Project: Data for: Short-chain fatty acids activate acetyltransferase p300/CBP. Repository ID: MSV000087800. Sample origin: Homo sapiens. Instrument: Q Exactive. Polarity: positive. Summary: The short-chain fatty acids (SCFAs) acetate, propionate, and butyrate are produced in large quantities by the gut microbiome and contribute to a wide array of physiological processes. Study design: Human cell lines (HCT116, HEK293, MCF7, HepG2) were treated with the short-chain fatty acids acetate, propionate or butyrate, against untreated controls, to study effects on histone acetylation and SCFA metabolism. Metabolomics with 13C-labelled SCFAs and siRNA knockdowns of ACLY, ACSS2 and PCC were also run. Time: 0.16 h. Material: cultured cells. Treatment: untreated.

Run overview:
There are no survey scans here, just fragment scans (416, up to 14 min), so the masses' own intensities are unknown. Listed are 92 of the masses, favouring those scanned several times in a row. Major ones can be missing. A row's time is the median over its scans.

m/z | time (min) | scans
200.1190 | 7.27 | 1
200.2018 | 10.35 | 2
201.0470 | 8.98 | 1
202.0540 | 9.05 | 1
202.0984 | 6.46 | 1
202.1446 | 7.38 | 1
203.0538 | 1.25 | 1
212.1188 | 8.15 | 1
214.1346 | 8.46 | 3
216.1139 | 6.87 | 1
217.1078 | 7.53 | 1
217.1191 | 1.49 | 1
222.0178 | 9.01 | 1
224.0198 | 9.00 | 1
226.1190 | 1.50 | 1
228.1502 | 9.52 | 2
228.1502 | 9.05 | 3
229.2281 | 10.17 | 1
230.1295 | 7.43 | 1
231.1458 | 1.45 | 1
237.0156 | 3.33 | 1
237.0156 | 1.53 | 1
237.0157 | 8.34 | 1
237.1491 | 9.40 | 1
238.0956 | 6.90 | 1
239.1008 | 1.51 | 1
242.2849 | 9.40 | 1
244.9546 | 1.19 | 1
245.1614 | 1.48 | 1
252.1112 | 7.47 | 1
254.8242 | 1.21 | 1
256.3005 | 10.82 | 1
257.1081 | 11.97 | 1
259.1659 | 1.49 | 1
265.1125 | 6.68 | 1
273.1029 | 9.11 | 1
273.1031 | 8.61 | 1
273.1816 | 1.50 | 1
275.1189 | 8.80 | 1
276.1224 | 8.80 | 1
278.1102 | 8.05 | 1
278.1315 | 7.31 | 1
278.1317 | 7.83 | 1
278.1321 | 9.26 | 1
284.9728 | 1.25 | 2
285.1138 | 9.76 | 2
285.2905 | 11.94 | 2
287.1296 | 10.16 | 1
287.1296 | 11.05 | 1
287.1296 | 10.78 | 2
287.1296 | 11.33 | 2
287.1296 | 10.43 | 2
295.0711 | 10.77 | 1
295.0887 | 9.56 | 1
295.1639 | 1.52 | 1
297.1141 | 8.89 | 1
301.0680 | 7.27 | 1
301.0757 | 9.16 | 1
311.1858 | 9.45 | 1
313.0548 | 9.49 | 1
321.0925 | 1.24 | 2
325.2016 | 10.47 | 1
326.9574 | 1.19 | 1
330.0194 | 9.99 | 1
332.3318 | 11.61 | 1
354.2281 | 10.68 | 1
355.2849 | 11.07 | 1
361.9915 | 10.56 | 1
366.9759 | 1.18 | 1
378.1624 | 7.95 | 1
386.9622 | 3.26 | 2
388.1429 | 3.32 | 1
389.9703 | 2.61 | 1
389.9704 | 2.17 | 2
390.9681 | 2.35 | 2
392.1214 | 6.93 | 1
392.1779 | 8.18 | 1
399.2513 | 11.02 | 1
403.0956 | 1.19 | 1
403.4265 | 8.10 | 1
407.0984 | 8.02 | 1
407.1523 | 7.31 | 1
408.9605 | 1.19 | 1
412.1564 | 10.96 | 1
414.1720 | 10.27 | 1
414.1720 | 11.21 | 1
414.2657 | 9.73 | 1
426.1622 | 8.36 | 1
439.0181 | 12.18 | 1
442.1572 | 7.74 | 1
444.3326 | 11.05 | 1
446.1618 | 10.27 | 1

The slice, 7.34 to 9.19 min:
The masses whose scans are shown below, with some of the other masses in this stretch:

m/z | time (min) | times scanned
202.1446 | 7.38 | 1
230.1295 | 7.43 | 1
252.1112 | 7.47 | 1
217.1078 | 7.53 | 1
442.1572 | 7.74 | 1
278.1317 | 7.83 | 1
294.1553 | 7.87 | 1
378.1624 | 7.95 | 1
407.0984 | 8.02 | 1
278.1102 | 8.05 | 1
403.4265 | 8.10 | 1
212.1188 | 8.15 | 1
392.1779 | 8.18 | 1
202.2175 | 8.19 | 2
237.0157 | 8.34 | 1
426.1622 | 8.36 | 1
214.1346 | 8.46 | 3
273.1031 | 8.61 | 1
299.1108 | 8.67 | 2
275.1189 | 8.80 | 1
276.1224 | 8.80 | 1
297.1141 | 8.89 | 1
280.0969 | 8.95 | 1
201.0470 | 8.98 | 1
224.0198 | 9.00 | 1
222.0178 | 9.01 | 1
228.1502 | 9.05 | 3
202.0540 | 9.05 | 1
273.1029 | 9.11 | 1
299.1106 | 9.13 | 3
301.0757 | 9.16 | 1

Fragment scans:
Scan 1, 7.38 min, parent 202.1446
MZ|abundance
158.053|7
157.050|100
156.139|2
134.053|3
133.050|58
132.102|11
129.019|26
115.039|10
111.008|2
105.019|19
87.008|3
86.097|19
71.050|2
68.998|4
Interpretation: Tentative composition C10H20NO3+. This spectrum alone may not be enough to confirm it. Some main peaks are unassigned, so the spectrum may be mixed.

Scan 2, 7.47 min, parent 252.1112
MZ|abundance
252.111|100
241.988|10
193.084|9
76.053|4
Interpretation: Ion formula C13H15N3NaO+; adduct and structure open. This ion alone may not settle the call.

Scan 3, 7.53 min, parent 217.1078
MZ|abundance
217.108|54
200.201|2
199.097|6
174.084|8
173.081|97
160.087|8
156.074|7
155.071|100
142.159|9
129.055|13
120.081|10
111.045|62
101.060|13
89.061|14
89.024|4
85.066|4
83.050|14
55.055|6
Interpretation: Ranked ion formulas (unconfirmed): C10H17O5+ 0.92. If right, neutral C10H16O5, [M+H]+. Assuming C10H17O5+: assigned product ions: 199.097 C10H15O4+, 173.081 C8H13O4+, 155.071 C8H11O3+, 129.055 C6H9O3+, 111.045 C6H7O2+, 101.060 C5H9O2+, 89.061 C4H9O2+, 83.050 C5H7O+, 55.055 C4H7+.

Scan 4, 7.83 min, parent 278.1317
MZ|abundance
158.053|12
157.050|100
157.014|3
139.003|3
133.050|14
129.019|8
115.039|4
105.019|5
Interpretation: Unknown.

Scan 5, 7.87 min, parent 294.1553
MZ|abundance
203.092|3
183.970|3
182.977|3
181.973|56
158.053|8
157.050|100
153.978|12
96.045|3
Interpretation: [M+NH4]+ of C12H20O7; best candidate, uncertain: Triethyl citrate, CCOC(=O)CC(O)(CC(=O)OCC)C(=O)OCC. Estimated probability 0.68.
Possible structures for C12H20O7 [M+NH4]+ (probability):
  Triethyl citrate, CCOC(=O)CC(O)(CC(=O)OCC)C(=O)OCC (68%)
  something else (32%)

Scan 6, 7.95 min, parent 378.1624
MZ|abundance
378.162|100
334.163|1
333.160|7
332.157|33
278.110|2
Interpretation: Tentative composition C22H21FN3O2+. Estimated probability 0.60.
Peak formulas, by exact mass:
  378.162 C22H21FN3O2+ precursor
  332.157 C21H19FN3+ (loss of CH2O2)
  278.110 C17H13FN3+

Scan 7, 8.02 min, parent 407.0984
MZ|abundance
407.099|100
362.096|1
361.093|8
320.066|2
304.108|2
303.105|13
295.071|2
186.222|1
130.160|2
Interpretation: Neutral losses: CH2O2 to 361.093. Small ions: 130.160 C8H20N+.

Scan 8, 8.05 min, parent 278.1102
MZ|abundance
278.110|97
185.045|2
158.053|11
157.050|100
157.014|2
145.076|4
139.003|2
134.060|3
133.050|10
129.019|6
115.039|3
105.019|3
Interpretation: Small ions: 133.050 C5H9O4+, 129.019 C5H5O4+.

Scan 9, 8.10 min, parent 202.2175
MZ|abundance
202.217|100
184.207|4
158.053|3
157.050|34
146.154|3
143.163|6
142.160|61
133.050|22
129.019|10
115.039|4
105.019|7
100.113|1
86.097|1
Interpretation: C12H28NO+; most likely C12H27NO as [M+H]+. No structure assigned.

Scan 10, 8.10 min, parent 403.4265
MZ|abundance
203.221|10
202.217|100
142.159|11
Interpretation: Tentative composition C24H55N2O2+. This ion alone may not settle the call. Estimated probability 0.63.
Peak formulas, by exact mass:
  202.217 C12H28NO+
  142.159 C9H20N+

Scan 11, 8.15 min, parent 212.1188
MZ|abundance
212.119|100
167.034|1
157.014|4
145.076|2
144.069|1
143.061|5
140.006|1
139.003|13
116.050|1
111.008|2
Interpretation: Small ions: 145.076 C9H9N2+, 143.061 C9H7N2+, 116.050 C8H6N+.

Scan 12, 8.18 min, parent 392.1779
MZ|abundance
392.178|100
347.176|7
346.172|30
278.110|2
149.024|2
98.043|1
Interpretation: Ranked ion formulas (unconfirmed): C23H23FN3O2+ 0.58. If right, neutral C23H22FN3O2, [M+H]+. Assuming C23H23FN3O2+: assigned ions: 346.172 C22H21FN3+, 278.110 C17H13FN3+. Neutral losses: CH2O2 to 346.172.

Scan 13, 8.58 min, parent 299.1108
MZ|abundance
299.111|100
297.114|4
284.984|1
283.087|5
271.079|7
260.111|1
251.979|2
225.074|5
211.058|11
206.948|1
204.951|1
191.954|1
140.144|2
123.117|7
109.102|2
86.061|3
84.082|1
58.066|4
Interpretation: [M+Na]+ of C12H20O7; a weak lead is Triethyl citrate, CCOC(=O)CC(O)(CC(=O)OCC)C(=O)OCC or something close to it. Estimated probability 0.57. Likely class: Carboxylic acids and derivatives.
Peak formulas, by exact mass:
  299.111 C12H20NaO7+ precursor
  271.079 C10H16NaO7+ (loss of C2H4)
  225.074 C9H14NaO5+ (loss of C3H6O2)
  211.058 C8H12NaO5+ (loss of C4H8O2)
  123.117 C9H15+
  109.102 C8H13+
Possible structures for C12H20O7 [M+Na]+ (probability):
  Triethyl citrate, CCOC(=O)CC(O)(CC(=O)OCC)C(=O)OCC (33%)
  something else (67%)

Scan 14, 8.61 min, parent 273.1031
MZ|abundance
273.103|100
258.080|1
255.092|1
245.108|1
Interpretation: C18H13N2O+; most likely C18H12N2O as [M+H]+. No structure assigned. Estimated probability 0.89.
Peak formulas, by exact mass:
  273.103 C18H13N2O+ precursor
  258.080 C17H10N2O+•
  255.092 C18H11N2+ (loss of H2O)
  245.108 C17H13N2+ (loss of CO)
Possible structures for C18H12N2O [M+H]+ (probability):
  5,7-dihydroindolo[2,3-b]carbazol-6-ol, Oc1c2[nH]c3ccccc3c2cc2c1[nH]c1ccccc12 (24%)
  11,12-dihydroindolo[2,3-a]carbazol-5-ol, Oc1cc2c3ccccc3[nH]c2c2[nH]c3ccccc3c12 (22%)
  O=C1C2=C3Nc4ccccc4C3C=CN2c2ccccc21 (14%)
  3-(quinolin-8-ylmethylidene)-1H-indol-2-one, O=C1Nc2ccccc2C1=Cc1cccc2cccnc12 (5%)
  something else (35%)

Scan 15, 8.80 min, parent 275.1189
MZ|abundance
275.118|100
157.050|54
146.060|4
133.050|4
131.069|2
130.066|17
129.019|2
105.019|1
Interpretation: Small ions: 130.066 C9H8N+. Often a marker: 130.066 (indole methylene); isomers are possible.

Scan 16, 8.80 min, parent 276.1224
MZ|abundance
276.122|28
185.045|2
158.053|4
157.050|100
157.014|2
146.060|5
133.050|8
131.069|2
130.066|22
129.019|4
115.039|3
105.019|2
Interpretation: Tentative composition C13H19NNaO4+. Estimated probability 0.63.
Peak formulas, by exact mass:
  276.122 C13H19NNaO4+ precursor
  146.060 C9H8NO+
  133.050 C5H9O4+
  130.066 C9H8N+
  129.019 C5H5O4+

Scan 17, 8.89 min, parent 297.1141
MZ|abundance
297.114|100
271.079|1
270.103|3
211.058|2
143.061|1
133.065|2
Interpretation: Neutral losses: HCN to 270.103. Small ions: 143.061 C9H7N2+, 133.065 C9H9O+.

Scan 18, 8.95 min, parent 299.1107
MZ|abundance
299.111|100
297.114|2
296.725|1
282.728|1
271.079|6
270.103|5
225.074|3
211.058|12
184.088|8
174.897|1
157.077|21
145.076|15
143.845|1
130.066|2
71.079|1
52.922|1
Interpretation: Tentative composition C12H20NaO7+.

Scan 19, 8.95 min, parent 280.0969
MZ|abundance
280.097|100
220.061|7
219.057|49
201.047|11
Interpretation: Tentative composition C18H16OP+. The selected precursor is its M+1 isotope peak.

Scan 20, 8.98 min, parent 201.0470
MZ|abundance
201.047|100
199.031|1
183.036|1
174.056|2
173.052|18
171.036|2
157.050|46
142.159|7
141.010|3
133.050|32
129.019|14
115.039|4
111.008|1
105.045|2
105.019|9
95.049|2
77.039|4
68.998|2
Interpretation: Tentative composition C12H10OP+. This scan alone may not settle the call.

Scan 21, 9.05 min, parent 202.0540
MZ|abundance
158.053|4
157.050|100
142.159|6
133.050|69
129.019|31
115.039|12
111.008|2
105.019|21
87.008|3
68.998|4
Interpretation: Small ions: 115.039 C5H7O3+.

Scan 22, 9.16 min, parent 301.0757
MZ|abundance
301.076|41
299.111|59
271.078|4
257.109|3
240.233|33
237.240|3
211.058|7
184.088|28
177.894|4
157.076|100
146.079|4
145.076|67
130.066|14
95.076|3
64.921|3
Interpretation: Tentative composition C18H15NaOP+. This ion alone may not settle the call.

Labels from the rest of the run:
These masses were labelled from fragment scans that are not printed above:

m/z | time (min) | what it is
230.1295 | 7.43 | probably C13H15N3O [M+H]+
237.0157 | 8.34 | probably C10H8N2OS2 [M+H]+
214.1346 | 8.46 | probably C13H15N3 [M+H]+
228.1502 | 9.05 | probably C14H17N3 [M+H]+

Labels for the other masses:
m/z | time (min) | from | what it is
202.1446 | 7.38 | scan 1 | tentatively C10H20NO3+ (the spectrum may be mixed)
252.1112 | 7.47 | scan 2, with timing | probably [M+Na]+ of the molecule that gives 230.1295 (C13H15N3O)
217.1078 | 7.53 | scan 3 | unassigned
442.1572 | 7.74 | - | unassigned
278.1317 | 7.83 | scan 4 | unassigned
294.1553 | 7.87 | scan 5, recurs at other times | tentatively Triethyl citrate, C12H20O7 [M+NH4]+, usually a lab contaminant (perhaps background, or a peak's tail)
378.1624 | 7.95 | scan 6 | tentatively C22H21FN3O2+
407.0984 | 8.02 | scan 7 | unassigned
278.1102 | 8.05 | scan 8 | unassigned
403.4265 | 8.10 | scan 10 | tentatively C24H55N2O2+
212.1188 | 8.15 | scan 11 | unassigned
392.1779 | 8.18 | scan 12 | unassigned
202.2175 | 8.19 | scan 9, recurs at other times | probably C12H27NO [M+H]+ (perhaps background, or a peak's tail)
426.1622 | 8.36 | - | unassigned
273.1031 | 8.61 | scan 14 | probably C18H12N2O [M+H]+
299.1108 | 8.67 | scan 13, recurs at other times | tentatively Triethyl citrate or an isomer, C12H20O7 [M+Na]+, usually a lab contaminant (perhaps background, or a peak's tail)
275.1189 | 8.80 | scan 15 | unassigned
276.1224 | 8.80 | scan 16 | tentatively C13H19NNaO4+
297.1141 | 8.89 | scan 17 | unassigned
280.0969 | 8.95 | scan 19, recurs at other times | perhaps an isotope peak of C18H16OP+ (perhaps background, or a peak's tail)
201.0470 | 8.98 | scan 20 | tentatively C12H10OP+
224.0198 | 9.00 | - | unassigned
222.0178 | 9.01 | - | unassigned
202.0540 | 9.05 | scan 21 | unassigned
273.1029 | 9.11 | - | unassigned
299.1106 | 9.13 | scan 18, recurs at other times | tentatively C12H20NaO7+ (perhaps background, or a peak's tail)
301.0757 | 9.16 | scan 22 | tentatively C18H15NaOP+

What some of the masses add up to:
- At 7.43 min, 2 masses probably come from one molecule, C13H15N3O: 230.1295 [M+H]+ and 252.1112 [M+Na]+.